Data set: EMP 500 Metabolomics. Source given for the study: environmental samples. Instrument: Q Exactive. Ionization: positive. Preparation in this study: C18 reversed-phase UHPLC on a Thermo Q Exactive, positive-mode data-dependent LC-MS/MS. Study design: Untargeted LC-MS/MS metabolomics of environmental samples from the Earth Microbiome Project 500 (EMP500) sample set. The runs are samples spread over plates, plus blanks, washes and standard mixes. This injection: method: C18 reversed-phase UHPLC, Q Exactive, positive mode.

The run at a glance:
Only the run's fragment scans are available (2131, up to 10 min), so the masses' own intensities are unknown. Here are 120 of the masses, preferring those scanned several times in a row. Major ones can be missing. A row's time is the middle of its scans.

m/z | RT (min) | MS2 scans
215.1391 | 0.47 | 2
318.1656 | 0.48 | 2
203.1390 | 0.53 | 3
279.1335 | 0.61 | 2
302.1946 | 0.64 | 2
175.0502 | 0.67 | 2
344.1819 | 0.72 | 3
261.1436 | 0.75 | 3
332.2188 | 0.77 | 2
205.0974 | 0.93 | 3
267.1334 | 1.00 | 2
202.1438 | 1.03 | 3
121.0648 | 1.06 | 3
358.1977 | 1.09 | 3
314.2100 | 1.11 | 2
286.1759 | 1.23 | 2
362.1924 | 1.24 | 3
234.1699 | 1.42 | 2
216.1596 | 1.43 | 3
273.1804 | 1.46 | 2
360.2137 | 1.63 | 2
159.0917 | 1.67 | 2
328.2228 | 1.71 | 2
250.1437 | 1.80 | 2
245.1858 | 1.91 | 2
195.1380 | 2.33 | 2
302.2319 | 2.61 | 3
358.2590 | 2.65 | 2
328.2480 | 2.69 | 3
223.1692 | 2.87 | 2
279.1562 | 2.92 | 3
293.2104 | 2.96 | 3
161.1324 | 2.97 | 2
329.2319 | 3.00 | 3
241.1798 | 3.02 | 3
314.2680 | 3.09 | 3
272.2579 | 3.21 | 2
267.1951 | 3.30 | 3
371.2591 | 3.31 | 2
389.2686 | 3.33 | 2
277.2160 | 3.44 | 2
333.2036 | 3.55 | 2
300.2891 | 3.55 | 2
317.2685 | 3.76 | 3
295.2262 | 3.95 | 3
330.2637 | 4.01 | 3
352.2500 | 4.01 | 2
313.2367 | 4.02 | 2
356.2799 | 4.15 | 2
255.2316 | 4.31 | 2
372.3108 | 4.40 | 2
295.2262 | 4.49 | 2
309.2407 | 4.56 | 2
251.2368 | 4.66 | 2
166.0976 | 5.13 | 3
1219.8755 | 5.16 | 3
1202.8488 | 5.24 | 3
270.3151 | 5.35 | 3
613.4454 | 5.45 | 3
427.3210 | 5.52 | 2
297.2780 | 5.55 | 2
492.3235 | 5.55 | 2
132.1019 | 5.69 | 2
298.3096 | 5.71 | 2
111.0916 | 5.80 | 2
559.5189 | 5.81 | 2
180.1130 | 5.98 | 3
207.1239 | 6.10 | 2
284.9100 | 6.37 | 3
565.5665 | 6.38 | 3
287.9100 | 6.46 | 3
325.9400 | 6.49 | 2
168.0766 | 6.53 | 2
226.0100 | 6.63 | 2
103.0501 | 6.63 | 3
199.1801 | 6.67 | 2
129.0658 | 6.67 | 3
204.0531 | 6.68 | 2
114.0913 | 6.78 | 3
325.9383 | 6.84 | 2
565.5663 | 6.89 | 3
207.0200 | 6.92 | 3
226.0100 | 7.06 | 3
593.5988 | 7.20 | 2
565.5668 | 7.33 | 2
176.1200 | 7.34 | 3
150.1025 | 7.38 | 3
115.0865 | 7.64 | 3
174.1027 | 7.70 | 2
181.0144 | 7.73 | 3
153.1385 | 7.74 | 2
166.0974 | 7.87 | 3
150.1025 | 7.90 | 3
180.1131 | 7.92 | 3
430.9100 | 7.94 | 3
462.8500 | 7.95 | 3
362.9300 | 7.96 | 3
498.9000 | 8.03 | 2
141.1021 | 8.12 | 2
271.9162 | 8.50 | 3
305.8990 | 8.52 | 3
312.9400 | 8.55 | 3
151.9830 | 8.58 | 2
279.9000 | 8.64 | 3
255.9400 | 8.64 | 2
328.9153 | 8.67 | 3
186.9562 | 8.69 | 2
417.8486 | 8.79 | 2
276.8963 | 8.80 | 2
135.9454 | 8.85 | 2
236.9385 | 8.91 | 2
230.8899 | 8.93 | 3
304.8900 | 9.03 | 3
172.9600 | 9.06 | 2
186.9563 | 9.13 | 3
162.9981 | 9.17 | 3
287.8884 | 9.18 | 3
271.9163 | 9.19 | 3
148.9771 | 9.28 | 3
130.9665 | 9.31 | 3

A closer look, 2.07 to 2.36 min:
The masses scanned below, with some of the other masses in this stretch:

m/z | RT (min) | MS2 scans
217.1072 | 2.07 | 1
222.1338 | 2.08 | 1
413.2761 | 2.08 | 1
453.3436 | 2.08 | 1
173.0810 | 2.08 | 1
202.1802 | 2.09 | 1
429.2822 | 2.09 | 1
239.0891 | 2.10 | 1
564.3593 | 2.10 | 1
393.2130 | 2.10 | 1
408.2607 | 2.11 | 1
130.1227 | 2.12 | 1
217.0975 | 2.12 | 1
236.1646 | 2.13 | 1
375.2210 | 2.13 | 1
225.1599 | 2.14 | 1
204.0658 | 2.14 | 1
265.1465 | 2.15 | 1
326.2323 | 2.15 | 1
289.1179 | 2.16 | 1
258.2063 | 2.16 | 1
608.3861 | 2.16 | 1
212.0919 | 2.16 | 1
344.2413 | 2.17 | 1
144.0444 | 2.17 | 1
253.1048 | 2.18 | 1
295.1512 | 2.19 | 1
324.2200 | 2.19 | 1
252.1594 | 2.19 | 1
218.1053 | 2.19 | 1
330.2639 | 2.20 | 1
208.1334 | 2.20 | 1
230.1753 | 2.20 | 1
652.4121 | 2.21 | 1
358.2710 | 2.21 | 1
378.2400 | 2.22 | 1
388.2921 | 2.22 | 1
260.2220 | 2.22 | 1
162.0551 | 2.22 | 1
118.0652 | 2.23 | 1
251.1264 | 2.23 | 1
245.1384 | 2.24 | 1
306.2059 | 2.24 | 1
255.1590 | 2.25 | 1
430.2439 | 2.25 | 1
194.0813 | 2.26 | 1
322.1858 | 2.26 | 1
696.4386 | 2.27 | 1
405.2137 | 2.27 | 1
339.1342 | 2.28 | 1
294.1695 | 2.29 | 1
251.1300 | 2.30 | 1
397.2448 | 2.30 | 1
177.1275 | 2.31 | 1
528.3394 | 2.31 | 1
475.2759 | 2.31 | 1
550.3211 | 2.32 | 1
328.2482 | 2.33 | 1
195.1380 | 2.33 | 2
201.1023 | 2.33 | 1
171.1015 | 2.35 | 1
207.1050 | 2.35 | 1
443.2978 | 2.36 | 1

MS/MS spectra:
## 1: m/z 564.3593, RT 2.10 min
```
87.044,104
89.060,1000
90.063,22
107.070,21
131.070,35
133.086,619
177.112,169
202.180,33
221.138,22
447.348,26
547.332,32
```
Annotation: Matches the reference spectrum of dodecaethylene glycol. Formula C24H50O13, ion [M+NH4]+, structure OCCOCCOCCOCCOCCOCCOCCOCCOCCOCCOCCOCCO. Compound class: Organic oxygen compounds > Organooxygen compounds.
Peaks: m/z 547.332 C24H51O13+; m/z 221.138 C10H21O5+ from *CCOCCOCCOCCOCCO; m/z 177.112 C8H17O4+ from *CCOCCOCCOCCO; m/z 133.086 C6H13O3+ from *CCOCCOCCO; m/z 131.070 C6H11O3+; m/z 89.060 C4H9O2+ from *CCOCCO; m/z 87.044 C4H7O2+

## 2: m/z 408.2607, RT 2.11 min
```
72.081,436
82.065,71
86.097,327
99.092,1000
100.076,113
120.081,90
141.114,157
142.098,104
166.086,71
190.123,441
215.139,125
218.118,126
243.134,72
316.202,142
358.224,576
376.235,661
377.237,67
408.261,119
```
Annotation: Best ion formula, uncertain: C20H34N5O4+.
Peaks: m/z 408.261 C20H34N5O4+ (precursor); m/z 376.235 C19H30N5O3+; m/z 358.224 C19H28N5O2+; m/z 316.202 C18H26N3O2+; m/z 243.134 C11H19N2O4+; m/z 218.118 C13H16NO2+; m/z 215.139 C10H19N2O3+; m/z 190.123 C12H16NO+; m/z 166.086 C9H12NO2+; m/z 142.098 C6H12N3O+; m/z 141.114 C6H13N4+; m/z 120.081 C8H10N+; m/z 100.076 C5H10NO+; m/z 99.092 C5H11N2+; m/z 86.097 C5H12N+; m/z 82.065 C5H8N+; m/z 72.081 C4H10N+

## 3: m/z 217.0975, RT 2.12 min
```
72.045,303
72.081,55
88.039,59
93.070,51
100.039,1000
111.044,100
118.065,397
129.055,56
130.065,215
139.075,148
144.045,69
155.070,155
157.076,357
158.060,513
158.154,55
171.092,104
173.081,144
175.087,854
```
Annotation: [M+H]+ of C12H12N2O2; best candidate, uncertain: N-Acetyl-beta-oxotryptamine, CC(=O)NCC(=O)c1c[nH]c2ccccc12. Class: Indoles and derivatives.
Peaks: m/z 175.087 C10H11N2O+; m/z 171.092 C11H11N2+; m/z 158.060 C10H8NO+; m/z 157.076 C10H9N2+; m/z 144.045 C9H6NO+; m/z 139.075 C8H11O2+; m/z 130.065 C9H8N+; m/z 118.065 C8H8N+; m/z 111.044 C6H7O2+; m/z 100.039 C4H6NO2+; m/z 93.070 C7H9+; m/z 88.039 C3H6NO2+; m/z 72.045 C3H6NO+
Ranked candidates for C12H12N2O2 [M+H]+: 66% N-Acetyl-beta-oxotryptamine, CC(=O)NCC(=O)c1c[nH]c2ccccc12; 4% N-[(1S)-1-(1H-indol-3-yl)-2-oxoethyl]acetamide, CC(=O)NC(C=O)c1c[nH]c2ccccc12; 30% something else

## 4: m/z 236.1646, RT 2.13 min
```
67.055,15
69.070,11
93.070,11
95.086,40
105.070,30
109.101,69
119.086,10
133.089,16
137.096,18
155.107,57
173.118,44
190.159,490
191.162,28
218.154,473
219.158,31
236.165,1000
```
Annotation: Likely formula C14H21NO2 ([M+H]+, ion C14H22NO2+). Class: Pyridines and derivatives.
Peaks: m/z 236.165 C14H22NO2+ (precursor); m/z 218.154 C14H20NO+; m/z 190.159 C13H20N+; m/z 155.107 C9H15O2+; m/z 109.101 C8H13+; m/z 105.070 C8H9+; m/z 95.086 C7H11+

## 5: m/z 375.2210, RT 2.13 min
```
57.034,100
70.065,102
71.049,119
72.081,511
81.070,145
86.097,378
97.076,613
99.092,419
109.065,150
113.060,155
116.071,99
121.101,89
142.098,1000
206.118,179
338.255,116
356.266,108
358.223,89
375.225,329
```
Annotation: By mass alone: 121.101 C9H13+, 116.071 C5H10NO2+, 109.065 C7H9O+, 99.092 C5H11N2+, 97.076 C5H9N2+, 86.097 C5H12N+, 81.070 C6H9+, 72.081 C4H10N+, 71.049 C4H7O+, 70.065 C4H8N+, 57.034 C3H5O+. Commonly read as 86.097 (leucine or isoleucine immonium), though other structures fit. No confident formula. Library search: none.

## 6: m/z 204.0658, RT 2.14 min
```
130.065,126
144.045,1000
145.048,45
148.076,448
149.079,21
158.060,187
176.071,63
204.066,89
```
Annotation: Likely formula C11H9NO3 ([M+H]+, ion C11H10NO3+). Class: Indoles and derivatives.
Peaks: m/z 204.066 C11H10NO3+ (precursor); m/z 176.071 C10H10NO2+; m/z 158.060 C10H8NO+; m/z 148.076 C9H10NO+; m/z 144.045 C9H6NO+; m/z 130.065 C9H8N+
Ranked candidates for C11H9NO3 [M+H]+: 9% Indole-3-pyrubate, O=C(O)C(=O)Cc1c[nH]c2ccccc12; 7% 3-hydroxy-1-(1H-indol-3-yl)propane-1,2-dione, O=C(CO)C(=O)c1c[nH]c2ccccc12 (in silico); 84% something else

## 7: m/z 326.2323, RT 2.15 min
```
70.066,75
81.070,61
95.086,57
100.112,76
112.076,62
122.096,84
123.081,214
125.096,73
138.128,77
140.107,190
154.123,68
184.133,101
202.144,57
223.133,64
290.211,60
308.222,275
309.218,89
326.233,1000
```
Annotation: Composition C18H32NO4+; not identified further.
Peaks: m/z 326.233 C18H32NO4+ (precursor); m/z 308.222 C18H30NO3+; m/z 290.211 C18H28NO2+; m/z 223.133 C13H19O3+; m/z 202.144 C10H20NO3+; m/z 184.133 C10H18NO2+; m/z 154.123 C9H16NO+; m/z 140.107 C8H14NO+; m/z 138.128 C9H16N+; m/z 125.096 C8H13O+; m/z 123.081 C8H11O+; m/z 122.096 C8H12N+; m/z 112.076 C6H10NO+; m/z 100.112 C6H14N+; m/z 95.086 C7H11+; m/z 81.070 C6H9+; m/z 70.066 C4H8N+

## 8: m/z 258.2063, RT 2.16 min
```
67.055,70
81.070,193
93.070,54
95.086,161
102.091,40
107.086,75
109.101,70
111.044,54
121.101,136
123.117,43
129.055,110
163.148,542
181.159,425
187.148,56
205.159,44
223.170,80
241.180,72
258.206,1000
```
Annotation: Composition C14H28NO3+; not identified further.
Peaks: m/z 258.206 C14H28NO3+ (precursor); m/z 241.180 C14H25O3+; m/z 223.170 C14H23O2+; m/z 205.159 C14H21O+; m/z 187.148 C14H19+; m/z 181.159 C12H21O+; m/z 163.148 C12H19+; m/z 129.055 C6H9O3+; m/z 123.117 C9H15+; m/z 121.101 C9H13+; m/z 111.044 C6H7O2+; m/z 109.101 C8H13+; m/z 107.086 C8H11+; m/z 95.086 C7H11+; m/z 93.070 C7H9+; m/z 81.070 C6H9+; m/z 67.055 C5H7+

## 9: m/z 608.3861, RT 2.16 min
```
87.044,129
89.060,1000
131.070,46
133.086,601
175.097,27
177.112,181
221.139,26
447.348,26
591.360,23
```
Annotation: Formula C26H54O14, ion [M+NH4]+. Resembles HO-PEG13-OH (OCCOCCOCCOCCOCCOCCOCCOCCOCCOCCOCCOCCOCCO) but not peak for peak; possibly an isomer.
Peaks: m/z 221.139 C10H21O5+; m/z 177.112 C8H17O4+; m/z 133.086 C6H13O3+; m/z 89.060 C4H9O2+; m/z 87.044 C4H7O2+

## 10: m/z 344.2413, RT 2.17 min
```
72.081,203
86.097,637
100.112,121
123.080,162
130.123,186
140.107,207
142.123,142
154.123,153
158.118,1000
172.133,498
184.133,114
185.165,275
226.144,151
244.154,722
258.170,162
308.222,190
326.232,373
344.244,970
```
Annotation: Composition C18H34NO5+; not identified further.
Peaks: m/z 344.244 C18H34NO5+ (precursor); m/z 326.232 C18H32NO4+; m/z 308.222 C18H30NO3+; m/z 258.170 C13H24NO4+; m/z 244.154 C12H22NO4+; m/z 226.144 C12H20NO3+; m/z 184.133 C10H18NO2+; m/z 172.133 C9H18NO2+; m/z 158.118 C8H16NO2+; m/z 154.123 C9H16NO+; m/z 142.123 C8H16NO+; m/z 140.107 C8H14NO+; m/z 130.123 C7H16NO+; m/z 123.080 C8H11O+; m/z 100.112 C6H14N+; m/z 86.097 C5H12N+; m/z 72.081 C4H10N+

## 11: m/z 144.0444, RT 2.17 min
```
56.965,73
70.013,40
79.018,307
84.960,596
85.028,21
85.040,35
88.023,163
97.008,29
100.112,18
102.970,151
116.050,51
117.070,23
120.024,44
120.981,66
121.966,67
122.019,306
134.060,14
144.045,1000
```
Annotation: Best ion formula, uncertain: C9H6NO+.

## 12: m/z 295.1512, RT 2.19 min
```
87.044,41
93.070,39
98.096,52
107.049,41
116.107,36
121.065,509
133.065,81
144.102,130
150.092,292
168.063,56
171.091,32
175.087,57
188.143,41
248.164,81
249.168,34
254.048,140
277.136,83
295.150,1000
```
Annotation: Best ion formula, uncertain: C14H24NaO5+. This ion alone may not settle the call.

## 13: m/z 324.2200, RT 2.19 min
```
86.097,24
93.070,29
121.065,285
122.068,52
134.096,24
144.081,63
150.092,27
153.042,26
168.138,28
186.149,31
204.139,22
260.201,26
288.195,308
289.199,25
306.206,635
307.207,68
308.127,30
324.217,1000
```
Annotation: By mass alone: 121.065 C8H9O+. No confident formula. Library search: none.

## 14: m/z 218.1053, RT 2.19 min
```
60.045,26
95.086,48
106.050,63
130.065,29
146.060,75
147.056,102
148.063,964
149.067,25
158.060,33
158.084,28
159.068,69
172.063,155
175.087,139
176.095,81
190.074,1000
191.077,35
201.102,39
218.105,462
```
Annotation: Mass differences fit C2H4 to 190.074, C2H6O to 172.063. No confident formula. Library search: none.

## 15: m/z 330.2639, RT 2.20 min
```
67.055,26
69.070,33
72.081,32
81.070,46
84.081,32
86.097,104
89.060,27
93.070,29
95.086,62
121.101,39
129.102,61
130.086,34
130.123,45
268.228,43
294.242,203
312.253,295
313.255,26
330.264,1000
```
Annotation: Likely formula C18H35NO4 ([M+H]+, ion C18H36NO4+).
Peaks: m/z 330.264 C18H36NO4+ (precursor); m/z 312.253 C18H34NO3+; m/z 294.242 C18H32NO2+; m/z 268.228 C16H30NO2+; m/z 130.123 C7H16NO+; m/z 130.086 C6H12NO2+; m/z 121.101 C9H13+; m/z 95.086 C7H11+; m/z 93.070 C7H9+; m/z 86.097 C5H12N+; m/z 84.081 C5H10N+; m/z 81.070 C6H9+; m/z 72.081 C4H10N+; m/z 69.070 C5H9+; m/z 67.055 C5H7+
Ranked candidates for C18H35NO4 [M+H]+: 6% CC1NC(CCCCCCCCCC(O)CC(=O)O)CCC1O; 4% CC(O)C1CCC(CCCCCCCCCC(O)CC(=O)O)N1; 90% something else

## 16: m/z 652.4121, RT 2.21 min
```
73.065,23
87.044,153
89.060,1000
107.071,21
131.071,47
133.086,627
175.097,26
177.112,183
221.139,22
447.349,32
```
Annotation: Level 3: C28H58O15 | [M+NH4]+ | HO-PEG14-OH or isomer | OCCOCCOCCOCCOCCOCCOCCOCCOCCOCCOCCOCCOCCOCCO.
Peaks: m/z 221.139 C10H21O5+; m/z 177.112 C8H17O4+; m/z 175.097 C8H15O4+; m/z 133.086 C6H13O3+; m/z 131.071 C6H11O3+; m/z 89.060 C4H9O2+; m/z 87.044 C4H7O2+; m/z 73.065 C4H9O+

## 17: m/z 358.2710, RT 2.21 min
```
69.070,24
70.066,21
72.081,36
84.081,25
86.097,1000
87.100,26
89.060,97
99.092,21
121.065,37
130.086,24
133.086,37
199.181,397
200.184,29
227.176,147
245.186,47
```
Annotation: Likely formula C18H35N3O4 ([M+H]+, ion C18H36N3O4+).
Peaks: m/z 245.186 C12H25N2O3+; m/z 227.176 C12H23N2O2+; m/z 199.181 C11H23N2O+; m/z 86.097 C5H12N+
Ranked candidates for C18H35N3O4 [M+H]+: 15% Leu-leu-leu, CC(C)CC(N)C(=O)NC(CC(C)C)C(=O)NC(CC(C)C)C(=O)O; 4% Ile-Ile-Ile, CCC(C)C(N)C(=O)NC(C(=O)NC(C(=O)O)C(C)CC)C(C)CC; 81% something else

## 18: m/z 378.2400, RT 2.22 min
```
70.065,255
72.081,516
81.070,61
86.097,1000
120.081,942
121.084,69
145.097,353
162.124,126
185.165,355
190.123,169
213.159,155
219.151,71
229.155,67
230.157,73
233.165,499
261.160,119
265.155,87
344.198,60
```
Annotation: Likely formula C20H31N3O4 ([M+H]+, ion C20H32N3O4+).
Peaks: m/z 344.198 C19H26N3O3+; m/z 265.155 C14H21N2O3+; m/z 261.160 C15H21N2O2+; m/z 233.165 C14H21N2O+; m/z 229.155 C11H21N2O3+; m/z 213.159 C11H21N2O2+; m/z 190.123 C12H16NO+; m/z 185.165 C10H21N2O+; m/z 162.124 C6H16N3O2+; m/z 145.097 C6H13N2O2+; m/z 120.081 C8H10N+; m/z 86.097 C5H12N+; m/z 81.070 C6H9+; m/z 72.081 C4H10N+; m/z 70.065 C4H8N+
Ranked candidates for C20H31N3O4 [M+H]+: 23% Ile-Phe-Val, CCC(C)C(N)C(=O)NC(Cc1ccccc1)C(=O)NC(C(=O)O)C(C)C; 5% Leu-Phe-Val, CC(C)CC(N)C(=O)NC(Cc1ccccc1)C(=O)NC(C(=O)O)C(C)C; 4% Leu-Val-Phe, CC(C)CC(N)C(=O)NC(C(=O)NC(Cc1ccccc1)C(=O)O)C(C)C; 68% something else

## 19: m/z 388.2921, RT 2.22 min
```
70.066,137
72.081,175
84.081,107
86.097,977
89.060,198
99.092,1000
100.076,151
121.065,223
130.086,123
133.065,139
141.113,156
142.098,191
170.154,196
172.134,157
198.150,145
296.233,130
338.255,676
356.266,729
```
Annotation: Mass differences fit CH4O to 356.266. By mass alone: 172.134 C9H18NO2+, 142.098 C6H12N3O+, 141.113 C6H13N4+, 130.086 C6H12NO2+, 99.092 C5H11N2+, 89.060 C4H9O2+, 86.097 C5H12N+, 84.081 C5H10N+, 72.081 C4H10N+, 70.066 C4H8N+. Commonly read as 89.060 (polyethylene glycol unit), 86.097 (leucine or isoleucine immonium), though other structures fit. Formula candidates: C18H38N5O4+ 0.24. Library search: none.

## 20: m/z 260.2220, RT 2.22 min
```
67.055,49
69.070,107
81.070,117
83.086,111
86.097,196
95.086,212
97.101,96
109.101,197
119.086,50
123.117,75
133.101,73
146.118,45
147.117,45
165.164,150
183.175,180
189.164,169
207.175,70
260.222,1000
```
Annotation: Composition C14H30NO3+; not identified further.
Peaks: m/z 260.222 C14H30NO3+ (precursor); m/z 207.175 C14H23O+; m/z 189.164 C14H21+; m/z 183.175 C12H23O+; m/z 165.164 C12H21+; m/z 147.117 C11H15+; m/z 133.101 C10H13+; m/z 123.117 C9H15+; m/z 119.086 C9H11+; m/z 109.101 C8H13+; m/z 97.101 C7H13+; m/z 95.086 C7H11+; m/z 83.086 C6H11+; m/z 81.070 C6H9+; m/z 69.070 C5H9+; m/z 67.055 C5H7+

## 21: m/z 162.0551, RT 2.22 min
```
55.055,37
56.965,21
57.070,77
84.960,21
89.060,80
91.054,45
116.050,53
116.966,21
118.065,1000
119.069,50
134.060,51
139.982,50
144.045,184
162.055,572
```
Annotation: Putatively Indole-3-carboxylic acid (C9H7NO2, [M+H]+): O=C(O)c1c[nH]c2ccccc12. Class: Organoheterocyclic compounds > Indoles and derivatives.
Peaks: m/z 162.055 C9H8NO2+ (precursor); m/z 144.045 C9H6NO+; m/z 134.060 C8H8NO+; m/z 118.065 C8H8N+; m/z 116.050 C8H6N+; m/z 91.054 C7H7+

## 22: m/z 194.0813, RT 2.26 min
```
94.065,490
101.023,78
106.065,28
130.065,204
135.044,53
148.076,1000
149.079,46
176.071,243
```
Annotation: [M+H]+ of C10H11NO3; best candidate, uncertain: 4-Anilino-4-oxobutanoic acid, O=C(O)CCC(=O)Nc1ccccc1.
Peaks: m/z 176.071 C10H10NO2+; m/z 148.076 C9H10NO+; m/z 135.044 C8H7O2+; m/z 130.065 C9H8N+; m/z 101.023 C4H5O3+; m/z 94.065 C6H8N+
Ranked candidates for C10H11NO3 [M+H]+: 57% 4-Anilino-4-oxobutanoic acid, O=C(O)CCC(=O)Nc1ccccc1; 43% something else

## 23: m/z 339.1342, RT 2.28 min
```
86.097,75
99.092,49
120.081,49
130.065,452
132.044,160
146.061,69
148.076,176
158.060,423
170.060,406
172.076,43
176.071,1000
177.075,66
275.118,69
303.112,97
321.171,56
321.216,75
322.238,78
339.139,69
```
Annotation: Likely formula C19H18N2O4 ([M+H]+, ion C19H19N2O4+).
Peaks: m/z 303.112 C19H15N2O2+; m/z 275.118 C18H15N2O+; m/z 176.071 C10H10NO2+; m/z 172.076 C11H10NO+; m/z 170.060 C11H8NO+; m/z 158.060 C10H8NO+; m/z 148.076 C9H10NO+; m/z 146.061 C9H8NO+; m/z 132.044 C8H6NO+; m/z 130.065 C9H8N+; m/z 120.081 C8H10N+; m/z 99.092 C5H11N2+; m/z 86.097 C5H12N+
Ranked candidates for C19H18N2O4 [M+H]+: 14% O=C1Nc2ccccc2C1(O)CC(O)Cc1c[nH]c2ccc(O)cc12 (in silico); 4% 2-[5-(2-carboxyphenyl)iminopentylideneamino]benzoic acid, O=C(O)c1ccccc1N=CCCCC=Nc1ccccc1C(=O)O; 3% O=C1Nc2ccccc2C1(O)CCCC1(O)C(=O)Nc2ccccc21 (in silico); 79% something else

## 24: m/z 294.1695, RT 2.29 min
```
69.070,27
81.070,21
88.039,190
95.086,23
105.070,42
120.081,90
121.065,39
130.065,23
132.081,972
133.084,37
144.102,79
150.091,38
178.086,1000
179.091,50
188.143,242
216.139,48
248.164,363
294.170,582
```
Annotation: Composition C16H24NO4+; not identified further. Class: Carboxylic acids and derivatives.
Peaks: m/z 294.170 C16H24NO4+ (precursor); m/z 248.164 C15H22NO2+; m/z 216.139 C14H18NO+; m/z 188.143 C13H18N+; m/z 178.086 C10H12NO2+; m/z 144.102 C7H14NO2+; m/z 132.081 C9H10N+; m/z 120.081 C8H10N+; m/z 105.070 C8H9+; m/z 88.039 C3H6NO2+

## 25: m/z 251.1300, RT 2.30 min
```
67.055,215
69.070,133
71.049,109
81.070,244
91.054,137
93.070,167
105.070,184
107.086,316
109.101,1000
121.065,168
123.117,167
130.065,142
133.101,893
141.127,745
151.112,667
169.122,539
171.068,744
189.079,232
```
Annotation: Formula candidates: C11H23O4S+ 0.67. The first would be C11H22O4S as [M+H]+. If C11H23O4S+: fragment formulas: 169.122 C10H17O2+, 151.112 C10H15O+, 141.127 C9H17O+, 133.101 C10H13+, 123.117 C9H15+, 121.065 C8H9O+, 109.101 C8H13+, 107.086 C8H11+, 105.070 C8H9+, 93.070 C7H9+, 91.054 C7H7+, 81.070 C6H9+, 71.049 C4H7O+, 69.070 C5H9+, 67.055 C5H7+. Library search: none.

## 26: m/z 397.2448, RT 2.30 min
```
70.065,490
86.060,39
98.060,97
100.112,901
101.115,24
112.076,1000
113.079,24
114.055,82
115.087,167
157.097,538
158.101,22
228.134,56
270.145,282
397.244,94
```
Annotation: Best ion formula, uncertain: C19H33N4O5+. Class: Carboxylic acids and derivatives.
Peaks: m/z 397.244 C19H33N4O5+ (precursor); m/z 270.145 C12H20N3O4+; m/z 228.134 C10H18N3O3+; m/z 157.097 C7H13N2O2+; m/z 115.087 C5H11N2O+; m/z 114.055 C5H8NO2+; m/z 112.076 C6H10NO+; m/z 100.112 C6H14N+; m/z 98.060 C5H8NO+; m/z 70.065 C4H8N+

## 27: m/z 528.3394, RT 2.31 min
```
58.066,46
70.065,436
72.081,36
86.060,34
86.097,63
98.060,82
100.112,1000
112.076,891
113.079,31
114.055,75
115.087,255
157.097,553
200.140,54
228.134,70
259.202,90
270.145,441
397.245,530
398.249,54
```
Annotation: Likely formula C25H45N5O7 ([M+H]+, ion C25H46N5O7+). A better scan would help confirm this.
Peaks: m/z 397.245 C19H33N4O5+; m/z 270.145 C12H20N3O4+; m/z 259.202 C13H27N2O3+; m/z 228.134 C10H18N3O3+; m/z 200.140 C9H18N3O2+; m/z 157.097 C7H13N2O2+; m/z 115.087 C5H11N2O+; m/z 114.055 C5H8NO2+; m/z 112.076 C6H10NO+; m/z 100.112 C6H14N+; m/z 98.060 C5H8NO+; m/z 86.097 C5H12N+; m/z 70.065 C4H8N+; m/z 58.066 C3H8N+

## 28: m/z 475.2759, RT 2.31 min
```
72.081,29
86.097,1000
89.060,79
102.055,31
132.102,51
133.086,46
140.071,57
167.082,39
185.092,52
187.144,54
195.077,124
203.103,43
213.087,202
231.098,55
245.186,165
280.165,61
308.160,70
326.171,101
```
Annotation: Likely formula C21H38N4O8 ([M+H]+, ion C21H39N4O8+). Class: Polypeptides.
Peaks: m/z 326.171 C15H24N3O5+; m/z 280.165 C14H22N3O3+; m/z 245.186 C12H25N2O3+; m/z 231.098 C9H15N2O5+; m/z 213.087 C9H13N2O4+; m/z 203.103 C8H15N2O4+; m/z 195.077 C9H11N2O3+; m/z 187.144 C9H19N2O2+; m/z 185.092 C8H13N2O3+; m/z 140.071 C7H10NO2+; m/z 133.086 C6H13O3+; m/z 132.102 C6H14NO2+; m/z 89.060 C4H9O2+; m/z 86.097 C5H12N+

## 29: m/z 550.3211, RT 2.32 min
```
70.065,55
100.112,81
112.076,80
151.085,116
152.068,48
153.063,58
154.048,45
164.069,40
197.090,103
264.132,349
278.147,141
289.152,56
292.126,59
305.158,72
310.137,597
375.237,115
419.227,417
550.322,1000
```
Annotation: Elutes with scan 27, and the two masses fit one molecule, C25H45N5O7, as [M+H]+ there and [M+Na]+ here. Going by this scan only: By mass alone: 100.112 C6H14N+, 70.065 C4H8N+. No confident formula. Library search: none.

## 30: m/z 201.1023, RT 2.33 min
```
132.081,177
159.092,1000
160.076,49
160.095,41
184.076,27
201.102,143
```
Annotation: Composition C12H13N2O+; not identified further.
Peaks: m/z 201.102 C12H13N2O+ (precursor); m/z 160.076 C10H10NO+; m/z 159.092 C10H11N2+; m/z 132.081 C9H10N+

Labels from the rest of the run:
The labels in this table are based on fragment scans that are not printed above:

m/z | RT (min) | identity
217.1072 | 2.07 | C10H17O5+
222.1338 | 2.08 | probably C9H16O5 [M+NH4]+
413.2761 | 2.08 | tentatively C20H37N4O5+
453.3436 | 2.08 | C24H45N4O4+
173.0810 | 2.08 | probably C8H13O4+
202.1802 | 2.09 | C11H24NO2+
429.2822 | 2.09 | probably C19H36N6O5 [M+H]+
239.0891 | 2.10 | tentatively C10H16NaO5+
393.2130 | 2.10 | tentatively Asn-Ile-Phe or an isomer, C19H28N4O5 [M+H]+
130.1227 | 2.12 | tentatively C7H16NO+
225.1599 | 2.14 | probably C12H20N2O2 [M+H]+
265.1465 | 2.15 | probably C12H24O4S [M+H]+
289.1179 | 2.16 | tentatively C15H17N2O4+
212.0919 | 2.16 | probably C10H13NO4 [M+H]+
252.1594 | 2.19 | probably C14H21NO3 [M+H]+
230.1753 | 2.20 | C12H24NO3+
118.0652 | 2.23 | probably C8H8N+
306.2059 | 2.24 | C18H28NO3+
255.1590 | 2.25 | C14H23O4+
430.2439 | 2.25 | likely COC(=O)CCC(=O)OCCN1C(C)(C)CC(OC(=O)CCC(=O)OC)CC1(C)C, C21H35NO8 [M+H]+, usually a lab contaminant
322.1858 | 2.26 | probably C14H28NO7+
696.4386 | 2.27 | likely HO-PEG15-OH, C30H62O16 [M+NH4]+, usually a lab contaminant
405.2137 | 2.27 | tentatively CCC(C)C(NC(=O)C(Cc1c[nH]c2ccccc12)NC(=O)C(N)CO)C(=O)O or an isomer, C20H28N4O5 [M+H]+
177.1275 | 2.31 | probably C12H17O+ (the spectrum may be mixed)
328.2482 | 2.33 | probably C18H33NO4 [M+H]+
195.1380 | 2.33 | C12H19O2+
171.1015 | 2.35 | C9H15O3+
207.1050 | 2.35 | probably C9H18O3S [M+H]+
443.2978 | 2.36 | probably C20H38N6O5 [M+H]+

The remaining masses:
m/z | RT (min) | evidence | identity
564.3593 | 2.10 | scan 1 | putatively dodecaethylene glycol, C24H50O13 [M+NH4]+, usually a lab contaminant
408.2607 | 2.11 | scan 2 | tentatively C20H34N5O4+
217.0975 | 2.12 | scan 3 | tentatively N-Acetyl-beta-oxotryptamine, C12H12N2O2 [M+H]+
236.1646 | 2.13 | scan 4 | probably C14H21NO2 [M+H]+
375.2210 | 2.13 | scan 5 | unlabelled
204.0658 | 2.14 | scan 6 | probably C11H9NO3 [M+H]+
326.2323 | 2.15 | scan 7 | C18H32NO4+
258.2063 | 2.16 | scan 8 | C14H28NO3+
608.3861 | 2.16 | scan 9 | tentatively HO-PEG13-OH or an isomer, C26H54O14 [M+NH4]+, usually a lab contaminant
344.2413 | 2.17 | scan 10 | C18H34NO5+
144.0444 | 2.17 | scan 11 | tentatively C9H6NO+
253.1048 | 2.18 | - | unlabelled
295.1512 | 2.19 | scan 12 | tentatively C14H24NaO5+
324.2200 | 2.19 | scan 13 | unlabelled
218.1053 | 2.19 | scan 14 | unlabelled
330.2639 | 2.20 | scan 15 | probably C18H35NO4 [M+H]+
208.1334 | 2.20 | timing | probably [M+H-NH3]+ of the molecule that gives 225.1599 (C12H20N2O2)
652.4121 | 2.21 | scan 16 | tentatively HO-PEG14-OH or an isomer, C28H58O15 [M+NH4]+, usually a lab contaminant
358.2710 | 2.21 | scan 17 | probably C18H35N3O4 [M+H]+
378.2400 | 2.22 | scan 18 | probably C20H31N3O4 [M+H]+
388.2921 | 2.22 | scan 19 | unlabelled
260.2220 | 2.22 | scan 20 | C14H30NO3+
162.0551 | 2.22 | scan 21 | putatively Indole-3-carboxylic acid, C9H7NO2 [M+H]+
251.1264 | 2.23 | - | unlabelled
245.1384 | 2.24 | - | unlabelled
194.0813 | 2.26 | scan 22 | tentatively 4-Anilino-4-oxobutanoic acid, C10H11NO3 [M+H]+
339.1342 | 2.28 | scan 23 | probably C19H18N2O4 [M+H]+
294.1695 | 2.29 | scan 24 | C16H24NO4+
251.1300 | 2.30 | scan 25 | unlabelled
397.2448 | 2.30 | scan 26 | tentatively C19H33N4O5+
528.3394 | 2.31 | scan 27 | probably C25H45N5O7 [M+H]+
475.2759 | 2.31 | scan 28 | probably C21H38N4O8 [M+H]+
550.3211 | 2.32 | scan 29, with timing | probably [M+Na]+ of the molecule that gives 528.3394 (C25H45N5O7)
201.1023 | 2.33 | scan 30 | C12H13N2O+

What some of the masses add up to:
- At 2.14 min, 2 masses probably come from one molecule, C12H20N2O2: 225.1599 [M+H]+ and 208.1334 [M+H-NH3]+.
- At 2.31 min, 2 masses probably come from one molecule, C25H45N5O7: 528.3394 [M+H]+ and 550.3211 [M+Na]+.